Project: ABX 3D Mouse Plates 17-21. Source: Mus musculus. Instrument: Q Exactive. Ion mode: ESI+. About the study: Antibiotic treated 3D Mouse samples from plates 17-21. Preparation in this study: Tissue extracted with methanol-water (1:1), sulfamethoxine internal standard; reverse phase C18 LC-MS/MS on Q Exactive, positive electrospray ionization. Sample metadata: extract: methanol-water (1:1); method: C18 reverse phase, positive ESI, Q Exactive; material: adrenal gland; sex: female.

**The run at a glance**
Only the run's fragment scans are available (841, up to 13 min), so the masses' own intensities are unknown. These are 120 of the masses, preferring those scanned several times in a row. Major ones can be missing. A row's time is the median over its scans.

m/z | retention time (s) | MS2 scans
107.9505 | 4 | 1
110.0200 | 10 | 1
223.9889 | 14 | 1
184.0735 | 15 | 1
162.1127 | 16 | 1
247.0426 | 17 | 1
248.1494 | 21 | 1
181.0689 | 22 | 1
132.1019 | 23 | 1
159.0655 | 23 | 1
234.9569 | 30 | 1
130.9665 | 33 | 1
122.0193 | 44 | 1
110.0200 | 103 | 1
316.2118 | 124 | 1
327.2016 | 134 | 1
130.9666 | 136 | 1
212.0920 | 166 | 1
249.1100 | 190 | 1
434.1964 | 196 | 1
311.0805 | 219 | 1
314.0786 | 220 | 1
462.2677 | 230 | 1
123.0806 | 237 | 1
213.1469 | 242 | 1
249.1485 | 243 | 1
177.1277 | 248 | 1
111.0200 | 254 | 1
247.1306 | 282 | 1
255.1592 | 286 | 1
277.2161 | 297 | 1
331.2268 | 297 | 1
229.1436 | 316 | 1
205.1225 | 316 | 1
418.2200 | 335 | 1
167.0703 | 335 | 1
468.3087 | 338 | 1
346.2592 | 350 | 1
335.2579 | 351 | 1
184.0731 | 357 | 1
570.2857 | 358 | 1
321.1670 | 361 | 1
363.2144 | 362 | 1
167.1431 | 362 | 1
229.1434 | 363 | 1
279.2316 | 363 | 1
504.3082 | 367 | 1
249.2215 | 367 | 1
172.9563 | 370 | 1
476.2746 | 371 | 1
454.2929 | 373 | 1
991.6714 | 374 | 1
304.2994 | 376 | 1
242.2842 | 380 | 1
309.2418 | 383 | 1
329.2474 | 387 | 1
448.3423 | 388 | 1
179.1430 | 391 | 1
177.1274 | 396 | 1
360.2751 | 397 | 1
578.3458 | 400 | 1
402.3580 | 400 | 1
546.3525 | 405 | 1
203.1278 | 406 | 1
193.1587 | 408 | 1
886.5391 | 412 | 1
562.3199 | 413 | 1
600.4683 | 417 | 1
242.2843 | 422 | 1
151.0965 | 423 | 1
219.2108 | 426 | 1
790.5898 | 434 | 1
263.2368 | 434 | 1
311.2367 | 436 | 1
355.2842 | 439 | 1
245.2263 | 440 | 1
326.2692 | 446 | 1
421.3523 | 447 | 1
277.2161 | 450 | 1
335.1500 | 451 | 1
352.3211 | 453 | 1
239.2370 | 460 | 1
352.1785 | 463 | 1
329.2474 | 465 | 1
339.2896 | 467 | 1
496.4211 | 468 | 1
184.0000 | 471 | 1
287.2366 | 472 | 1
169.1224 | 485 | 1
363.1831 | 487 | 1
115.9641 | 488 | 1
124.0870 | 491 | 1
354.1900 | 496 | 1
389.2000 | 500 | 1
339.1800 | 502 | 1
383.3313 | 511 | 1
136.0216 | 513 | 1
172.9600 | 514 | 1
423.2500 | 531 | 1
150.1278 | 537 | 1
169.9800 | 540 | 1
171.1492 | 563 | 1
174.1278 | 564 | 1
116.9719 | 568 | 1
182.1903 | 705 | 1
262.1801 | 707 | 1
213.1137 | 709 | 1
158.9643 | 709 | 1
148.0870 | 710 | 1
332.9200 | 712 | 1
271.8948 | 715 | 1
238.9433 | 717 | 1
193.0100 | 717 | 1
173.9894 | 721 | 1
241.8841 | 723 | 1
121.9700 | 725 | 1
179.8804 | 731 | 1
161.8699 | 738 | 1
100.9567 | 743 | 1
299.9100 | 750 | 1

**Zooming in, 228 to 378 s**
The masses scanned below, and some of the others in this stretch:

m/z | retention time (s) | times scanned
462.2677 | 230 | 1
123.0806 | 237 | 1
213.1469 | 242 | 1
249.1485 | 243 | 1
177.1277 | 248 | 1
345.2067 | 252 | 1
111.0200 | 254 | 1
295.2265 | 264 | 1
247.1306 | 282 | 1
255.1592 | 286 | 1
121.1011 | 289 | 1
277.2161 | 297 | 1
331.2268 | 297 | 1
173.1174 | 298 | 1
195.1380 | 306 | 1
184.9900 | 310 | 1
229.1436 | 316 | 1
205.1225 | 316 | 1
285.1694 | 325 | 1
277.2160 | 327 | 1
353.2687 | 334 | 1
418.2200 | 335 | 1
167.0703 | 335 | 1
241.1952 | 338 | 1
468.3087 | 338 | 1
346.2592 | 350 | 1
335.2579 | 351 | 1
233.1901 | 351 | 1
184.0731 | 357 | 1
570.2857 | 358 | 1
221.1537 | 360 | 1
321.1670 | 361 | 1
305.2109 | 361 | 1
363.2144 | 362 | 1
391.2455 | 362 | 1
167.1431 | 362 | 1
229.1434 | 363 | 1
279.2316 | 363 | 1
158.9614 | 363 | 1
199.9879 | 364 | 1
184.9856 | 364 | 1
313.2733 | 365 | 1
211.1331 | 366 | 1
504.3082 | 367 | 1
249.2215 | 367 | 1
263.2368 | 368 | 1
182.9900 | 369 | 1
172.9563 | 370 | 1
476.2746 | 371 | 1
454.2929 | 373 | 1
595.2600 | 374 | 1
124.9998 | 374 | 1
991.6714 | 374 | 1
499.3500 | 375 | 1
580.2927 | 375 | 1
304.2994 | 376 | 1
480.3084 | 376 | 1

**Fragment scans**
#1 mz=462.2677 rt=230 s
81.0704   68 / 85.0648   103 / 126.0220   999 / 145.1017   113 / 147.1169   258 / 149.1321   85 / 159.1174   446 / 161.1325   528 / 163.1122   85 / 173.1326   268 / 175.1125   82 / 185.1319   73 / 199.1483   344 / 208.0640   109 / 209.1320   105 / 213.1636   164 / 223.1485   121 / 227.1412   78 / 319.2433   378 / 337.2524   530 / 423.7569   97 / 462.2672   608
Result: Level 3: related to the [M+H-2H2O]+ ion of taurohyocholic acid, CC(CCC(=O)NCCS(=O)(=O)O)C1CCC2C3C(O)C(O)C4CC(O)CCC4(C)C3CCC12C, with -H2O (-18.0106 Da). That gives C26H40NO4S+. The formula is firmer than the structure.
Annotated peaks: 81.0704 = C6H9+ | 85.0648 = C5H9O+ | 126.0220 = C2H8NO3S+ | 145.1017 = C11H13+ | 147.1169 = C11H15+ | 149.1321 = C11H17+ | 159.1174 = C12H15+ | 161.1325 = C12H17+ | 163.1122 = C11H15O+ | 173.1326 = C13H17+ | 175.1125 = C12H15O+ | 185.1319 = C14H17+ | 199.1483 = C15H19+ | 208.0640 = C7H14NO4S+ | 209.1320 = C16H17+ | 213.1636 = C16H21+ | 223.1485 = C17H19+ | 319.2433 = C24H31+ | 337.2524 = C24H33O+ | 462.2672 = C26H40NO4S+ precursor

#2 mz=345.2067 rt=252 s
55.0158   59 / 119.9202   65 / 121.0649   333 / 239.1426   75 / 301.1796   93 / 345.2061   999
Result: The ion is C21H29O4+. (p = 0.92).
Annotated peaks: 121.0649 = C8H9O+ | 239.1426 = C17H19O+ | 301.1796 = C19H25O3+ loss of C2H4O | 345.2061 = C21H29O4+ precursor

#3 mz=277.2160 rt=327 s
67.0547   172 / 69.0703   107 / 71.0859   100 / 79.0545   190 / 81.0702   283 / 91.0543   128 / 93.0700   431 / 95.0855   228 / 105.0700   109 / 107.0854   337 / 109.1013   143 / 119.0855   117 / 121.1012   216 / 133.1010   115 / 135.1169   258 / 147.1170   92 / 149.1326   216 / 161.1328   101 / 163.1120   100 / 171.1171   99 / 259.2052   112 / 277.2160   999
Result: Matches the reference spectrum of FA 18:3;O: C18H30O3, ion [M+H-H2O]+. (fatty acid).
Annotated peaks: 67.0547 = C5H7+ | 69.0703 = C5H9+ | 79.0545 = C6H7+ | 81.0702 = C6H9+ | 91.0543 = C7H7+ | 93.0700 = C7H9+ | 95.0855 = C7H11+ | 105.0700 = C8H9+ | 107.0854 = C8H11+ | 109.1013 = C8H13+ | 119.0855 = C9H11+ | 121.1012 = C9H13+ | 133.1010 = C10H13+ | 135.1169 = C10H15+ | 147.1170 = C11H15+ | 149.1326 = C11H17+ | 161.1328 = C12H17+ | 163.1120 = C11H15O+ | 259.2052 = C18H27O+ loss of H2O | 277.2160 = C18H29O2+ precursor

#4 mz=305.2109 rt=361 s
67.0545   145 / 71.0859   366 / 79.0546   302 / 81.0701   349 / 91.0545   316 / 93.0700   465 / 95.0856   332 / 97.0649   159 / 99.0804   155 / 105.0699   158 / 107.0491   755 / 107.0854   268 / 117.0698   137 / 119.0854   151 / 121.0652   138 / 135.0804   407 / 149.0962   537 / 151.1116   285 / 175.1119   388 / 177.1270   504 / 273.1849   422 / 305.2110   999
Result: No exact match. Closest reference: FA 18:3;O2 ([M+H-H2O]+ 293.2111), shifted by +12.0000 (+C). That gives C19H29O3+. The link is tentative.
Annotated peaks: 67.0545 = C5H7+ | 71.0859 = C5H11+ | 79.0546 = C6H7+ | 81.0701 = C6H9+ | 91.0545 = C7H7+ | 93.0700 = C7H9+ | 95.0856 = C7H11+ | 97.0649 = C6H9O+ | 99.0804 = C6H11O+ | 105.0699 = C8H9+ | 107.0491 = C7H7O+ | 107.0854 = C8H11+ | 117.0698 = C9H9+ | 119.0854 = C9H11+ | 121.0652 = C8H9O+ | 135.0804 = C9H11O+ | 149.0962 = C10H13O+ | 175.1119 = C12H15O+ | 177.1270 = C12H17O+ | 305.2110 = C19H29O3+ precursor

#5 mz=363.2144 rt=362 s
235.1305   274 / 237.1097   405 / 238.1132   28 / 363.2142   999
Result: C19H32NaO5+; most likely C19H32O5 as [M+Na]+. No structure assigned. (p = 0.86).
Annotated peaks: 235.1305 = C12H20NaO3+ | 237.1097 = C11H18NaO4+ | 363.2142 = C19H32NaO5+ precursor

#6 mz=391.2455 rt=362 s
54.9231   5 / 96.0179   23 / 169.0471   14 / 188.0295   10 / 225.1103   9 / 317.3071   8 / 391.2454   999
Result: C21H36NaO5+; most likely C21H36O5 as [M+Na]+. No structure assigned. (p = 0.70).
Candidates for C21H36O5 [M+Na]+, with the chance of each: Carboprost, CCCCCC(C)(O)C=CC1C(O)CC(O)C1CC=CCCCC(=O)O, p=0.18 | not listed, p=0.82
Annotated peaks: 169.0471 = C6H10NaO4+ | 225.1103 = C10H18NaO4+ | 391.2454 = C21H36NaO5+ precursor

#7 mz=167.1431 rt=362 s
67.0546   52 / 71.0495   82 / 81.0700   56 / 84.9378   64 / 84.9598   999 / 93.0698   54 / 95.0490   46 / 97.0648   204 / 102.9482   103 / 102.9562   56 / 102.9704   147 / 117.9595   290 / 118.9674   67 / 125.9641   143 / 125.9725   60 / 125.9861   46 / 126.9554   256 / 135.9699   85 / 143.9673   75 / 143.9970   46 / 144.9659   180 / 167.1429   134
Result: Likely inorganic or metal-containing ion. (p = 0.80)

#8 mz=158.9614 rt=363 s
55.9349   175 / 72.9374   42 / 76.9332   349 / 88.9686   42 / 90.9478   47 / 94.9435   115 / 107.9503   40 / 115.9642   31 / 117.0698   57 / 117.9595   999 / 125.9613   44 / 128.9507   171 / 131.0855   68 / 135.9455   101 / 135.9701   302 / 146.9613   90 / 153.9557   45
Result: Likely salt cluster ion. (p = 0.80)

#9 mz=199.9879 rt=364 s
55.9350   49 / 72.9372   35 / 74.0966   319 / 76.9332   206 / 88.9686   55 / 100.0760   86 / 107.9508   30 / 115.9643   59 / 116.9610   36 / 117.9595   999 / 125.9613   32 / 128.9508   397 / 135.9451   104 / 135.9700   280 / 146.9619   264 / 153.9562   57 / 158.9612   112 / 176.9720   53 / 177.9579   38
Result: Likely inorganic or metal-containing ion. (p = 0.80)

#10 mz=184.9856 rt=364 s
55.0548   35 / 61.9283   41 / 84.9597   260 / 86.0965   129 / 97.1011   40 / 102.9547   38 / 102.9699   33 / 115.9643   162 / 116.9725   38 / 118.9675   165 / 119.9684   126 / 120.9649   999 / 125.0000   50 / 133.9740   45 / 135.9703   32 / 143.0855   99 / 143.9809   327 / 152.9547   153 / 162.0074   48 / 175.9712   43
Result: Likely inorganic or metal-containing ion. (p = 0.80)

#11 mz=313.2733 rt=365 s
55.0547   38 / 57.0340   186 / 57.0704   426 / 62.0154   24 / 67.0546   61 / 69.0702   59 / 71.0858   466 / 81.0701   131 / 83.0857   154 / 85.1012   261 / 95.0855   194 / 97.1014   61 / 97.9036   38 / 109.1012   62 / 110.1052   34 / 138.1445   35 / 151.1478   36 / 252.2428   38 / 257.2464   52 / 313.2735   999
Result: Likely the lipid MG 16:0 (C19H38O4, [M+H-H2O]+). (p = 0.83).
Annotated peaks: 55.0547 = C4H7+ | 57.0340 = C3H5O+ | 57.0704 = C4H9+ | 67.0546 = C5H7+ | 69.0702 = C5H9+ | 71.0858 = C5H11+ | 81.0701 = C6H9+ | 83.0857 = C6H11+ | 85.1012 = C6H13+ | 95.0855 = C7H11+ | 97.1014 = C7H13+ | 109.1012 = C8H13+ | 151.1478 = C11H19+ | 313.2735 = C19H37O3+ precursor

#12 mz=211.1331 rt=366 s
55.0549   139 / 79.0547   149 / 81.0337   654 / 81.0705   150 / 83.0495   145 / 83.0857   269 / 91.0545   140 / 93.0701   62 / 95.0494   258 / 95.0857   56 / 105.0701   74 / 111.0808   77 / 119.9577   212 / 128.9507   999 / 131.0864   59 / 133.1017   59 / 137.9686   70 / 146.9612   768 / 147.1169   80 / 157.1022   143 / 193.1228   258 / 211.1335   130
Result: C12H19O3+; most likely C12H18O3 as [M+H]+. No structure assigned. (p = 0.91).
Candidates for C12H18O3 [M+H]+, with the chance of each: 2-furan-octanoic acid, O=C(O)CCCCCCCc1ccco1, p=0.43 | not listed, p=0.57
Annotated peaks: 55.0549 = C4H7+ | 79.0547 = C6H7+ | 81.0337 = C5H5O+ | 81.0705 = C6H9+ | 83.0495 = C5H7O+ | 83.0857 = C6H11+ | 91.0545 = C7H7+ | 93.0701 = C7H9+ | 95.0494 = C6H7O+ | 95.0857 = C7H11+ | 105.0701 = C8H9+ | 111.0808 = C7H11O+ | 131.0864 = C10H11+ | 133.1017 = C10H13+ loss of C2H6O3 | 147.1169 = C11H15+ loss of CH2O2 + H2O | 193.1228 = C12H17O2+ loss of H2O | 211.1335 = C12H19O3+ precursor

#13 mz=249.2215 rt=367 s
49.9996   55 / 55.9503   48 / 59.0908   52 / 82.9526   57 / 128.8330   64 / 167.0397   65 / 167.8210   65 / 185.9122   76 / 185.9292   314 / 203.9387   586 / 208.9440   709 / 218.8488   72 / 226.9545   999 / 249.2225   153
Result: The ion is C17H29O+. This scan alone may not settle the call. Much of the strong signal is not assigned to this ion.

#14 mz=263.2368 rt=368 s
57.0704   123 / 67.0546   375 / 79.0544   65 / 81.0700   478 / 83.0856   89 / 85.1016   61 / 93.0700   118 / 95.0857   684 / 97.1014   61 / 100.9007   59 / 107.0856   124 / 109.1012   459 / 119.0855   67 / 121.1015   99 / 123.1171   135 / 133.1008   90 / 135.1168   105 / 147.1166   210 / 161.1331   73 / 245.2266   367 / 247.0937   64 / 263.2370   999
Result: The ion is C18H31O+. (p = 1.00). Class: Fatty Acyls.
Annotated peaks: 57.0704 = C4H9+ | 67.0546 = C5H7+ | 79.0544 = C6H7+ | 81.0700 = C6H9+ | 83.0856 = C6H11+ | 85.1016 = C6H13+ | 93.0700 = C7H9+ | 95.0857 = C7H11+ | 97.1014 = C7H13+ | 107.0856 = C8H11+ | 109.1012 = C8H13+ | 119.0855 = C9H11+ | 121.1015 = C9H13+ | 123.1171 = C9H15+ | 133.1008 = C10H13+ | 135.1168 = C10H15+ | 147.1166 = C11H15+ | 161.1331 = C12H17+ | 245.2266 = C18H29+ loss of H2O | 263.2370 = C18H31O+ precursor

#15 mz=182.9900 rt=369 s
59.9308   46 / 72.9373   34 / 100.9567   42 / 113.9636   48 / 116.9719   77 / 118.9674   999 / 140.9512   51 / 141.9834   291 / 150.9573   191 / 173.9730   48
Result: Likely inorganic or metal-containing ion. (p = 0.80)

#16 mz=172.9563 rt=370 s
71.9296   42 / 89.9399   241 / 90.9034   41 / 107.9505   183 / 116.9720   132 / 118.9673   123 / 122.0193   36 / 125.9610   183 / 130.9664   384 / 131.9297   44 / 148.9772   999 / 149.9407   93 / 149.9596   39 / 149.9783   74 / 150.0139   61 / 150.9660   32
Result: Likely inorganic or metal-containing ion. (p = 0.80)

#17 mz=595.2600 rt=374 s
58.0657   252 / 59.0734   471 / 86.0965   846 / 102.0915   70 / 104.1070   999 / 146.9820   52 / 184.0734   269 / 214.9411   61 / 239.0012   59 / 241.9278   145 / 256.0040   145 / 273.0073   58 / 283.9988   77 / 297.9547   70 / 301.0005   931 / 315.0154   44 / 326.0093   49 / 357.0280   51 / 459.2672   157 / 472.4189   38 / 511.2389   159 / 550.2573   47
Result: Low-mass fragments fit 104.1070 C5H14NO+, 102.0915 C5H12NO+, 86.0965 C5H12N+, 58.0657 C3H8N+. Formula: undetermined. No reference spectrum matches.

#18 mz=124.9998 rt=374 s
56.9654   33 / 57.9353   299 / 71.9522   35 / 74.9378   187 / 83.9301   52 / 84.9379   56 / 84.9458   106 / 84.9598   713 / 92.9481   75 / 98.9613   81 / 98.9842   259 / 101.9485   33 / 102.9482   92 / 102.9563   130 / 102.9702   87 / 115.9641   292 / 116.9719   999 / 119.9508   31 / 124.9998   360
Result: Likely inorganic or metal-containing ion. (p = 0.80)

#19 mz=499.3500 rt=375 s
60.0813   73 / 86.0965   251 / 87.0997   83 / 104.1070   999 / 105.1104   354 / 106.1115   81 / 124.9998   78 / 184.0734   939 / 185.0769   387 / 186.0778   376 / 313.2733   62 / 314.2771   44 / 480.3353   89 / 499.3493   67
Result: Low-mass fragments fit 104.1070 C5H14NO+, 86.0965 C5H12N+, 60.0813 C3H10N+. Candidate ion formulas, none certain: C23H52N2O7P+, score 0.22. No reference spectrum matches.

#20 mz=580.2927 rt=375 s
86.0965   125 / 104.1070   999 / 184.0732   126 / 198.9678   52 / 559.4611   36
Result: Low-mass fragments fit 104.1070 C5H14NO+, 86.0965 C5H12N+. Formula: undetermined. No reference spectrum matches.

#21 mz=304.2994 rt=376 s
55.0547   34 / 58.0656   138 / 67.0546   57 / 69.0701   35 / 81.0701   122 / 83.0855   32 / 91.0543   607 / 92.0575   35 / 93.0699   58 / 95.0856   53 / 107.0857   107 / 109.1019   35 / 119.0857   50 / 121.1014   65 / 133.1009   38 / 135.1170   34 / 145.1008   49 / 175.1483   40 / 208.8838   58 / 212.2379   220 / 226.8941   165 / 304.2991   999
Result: Likely Benzododecinium, CCCCCCCCCCCC[N+](C)(C)Cc1ccccc1 or a close isomer (C21H38N, [M]+). This scan alone may not settle the call. (p = 0.72).
Annotated peaks: 55.0547 = C4H7+ | 58.0656 = C3H8N+ | 67.0546 = C5H7+ | 69.0701 = C5H9+ | 81.0701 = C6H9+ | 83.0855 = C6H11+ | 91.0543 = C7H7+ | 93.0699 = C7H9+ | 95.0856 = C7H11+ | 107.0857 = C8H11+ | 109.1019 = C8H13+ | 119.0857 = C9H11+ | 121.1014 = C9H13+ | 133.1009 = C10H13+ | 135.1170 = C10H15+ | 145.1008 = C11H13+ | 175.1483 = C13H19+ | 212.2379 = C14H30N+ loss of C7H8 | 304.2991 = C21H38N+ precursor

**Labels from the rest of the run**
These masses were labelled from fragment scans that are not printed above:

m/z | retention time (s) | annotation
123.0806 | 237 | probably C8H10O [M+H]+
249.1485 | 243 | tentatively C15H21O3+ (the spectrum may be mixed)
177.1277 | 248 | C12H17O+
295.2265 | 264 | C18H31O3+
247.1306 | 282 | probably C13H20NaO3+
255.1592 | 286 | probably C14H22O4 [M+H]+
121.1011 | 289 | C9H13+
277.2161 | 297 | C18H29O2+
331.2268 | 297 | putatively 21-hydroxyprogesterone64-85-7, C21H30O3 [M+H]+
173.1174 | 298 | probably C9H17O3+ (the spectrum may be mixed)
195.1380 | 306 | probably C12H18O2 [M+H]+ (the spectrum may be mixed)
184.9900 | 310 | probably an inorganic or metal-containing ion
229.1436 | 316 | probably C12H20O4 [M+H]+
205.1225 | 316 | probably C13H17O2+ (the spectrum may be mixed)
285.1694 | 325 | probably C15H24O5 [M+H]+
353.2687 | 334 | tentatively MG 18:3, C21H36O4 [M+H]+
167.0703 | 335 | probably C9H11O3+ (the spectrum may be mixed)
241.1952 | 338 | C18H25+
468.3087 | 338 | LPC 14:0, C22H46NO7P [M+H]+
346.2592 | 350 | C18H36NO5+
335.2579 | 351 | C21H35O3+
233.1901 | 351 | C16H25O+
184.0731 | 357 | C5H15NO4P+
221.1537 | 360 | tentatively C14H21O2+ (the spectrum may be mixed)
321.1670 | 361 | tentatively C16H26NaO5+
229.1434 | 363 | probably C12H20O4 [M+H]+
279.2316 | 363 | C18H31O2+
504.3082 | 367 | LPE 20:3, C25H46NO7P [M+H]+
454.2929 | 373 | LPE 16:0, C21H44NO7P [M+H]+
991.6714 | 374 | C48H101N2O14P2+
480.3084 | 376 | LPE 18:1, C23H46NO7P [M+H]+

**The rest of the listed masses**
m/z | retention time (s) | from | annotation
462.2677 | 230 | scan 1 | C26H40NO4S+
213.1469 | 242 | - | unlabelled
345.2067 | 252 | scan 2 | C21H29O4+
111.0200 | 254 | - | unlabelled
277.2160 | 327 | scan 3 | putatively FA 18:3;O, C18H30O3 [M+H-H2O]+
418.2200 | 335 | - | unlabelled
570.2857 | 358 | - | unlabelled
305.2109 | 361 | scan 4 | C19H29O3+
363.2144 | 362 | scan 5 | probably C19H32O5 [M+Na]+
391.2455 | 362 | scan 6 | probably C21H36O5 [M+Na]+
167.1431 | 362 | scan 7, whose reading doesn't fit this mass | unlabelled
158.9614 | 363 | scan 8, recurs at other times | probably a salt cluster ion (perhaps background, or a peak's tail)
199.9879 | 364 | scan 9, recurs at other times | probably an inorganic or metal-containing ion (perhaps background, or a peak's tail)
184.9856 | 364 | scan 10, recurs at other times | probably an inorganic or metal-containing ion (perhaps background, or a peak's tail)
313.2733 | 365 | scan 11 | likely MG 16:0, C19H38O4 [M+H-H2O]+
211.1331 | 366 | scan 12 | probably C12H18O3 [M+H]+
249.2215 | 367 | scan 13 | probably C17H29O+ (the spectrum may be mixed)
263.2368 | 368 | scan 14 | C18H31O+
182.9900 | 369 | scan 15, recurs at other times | probably an inorganic or metal-containing ion (perhaps background, or a peak's tail)
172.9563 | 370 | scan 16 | probably an inorganic or metal-containing ion
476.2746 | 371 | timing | probably [M+Na]+ of the molecule that gives 454.2929 (LPE 16:0)
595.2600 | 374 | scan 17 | unlabelled
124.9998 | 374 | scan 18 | probably an inorganic or metal-containing ion
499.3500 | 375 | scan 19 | unlabelled
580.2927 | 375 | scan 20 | unlabelled
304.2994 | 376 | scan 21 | likely Benzododecinium or an isomer, C21H38N [M]+, usually a lab contaminant

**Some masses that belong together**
- At 373 s, 2 masses probably come from one molecule, LPE 16:0 (C21H44NO7P): 454.2929 [M+H]+ and 476.2746 [M+Na]+.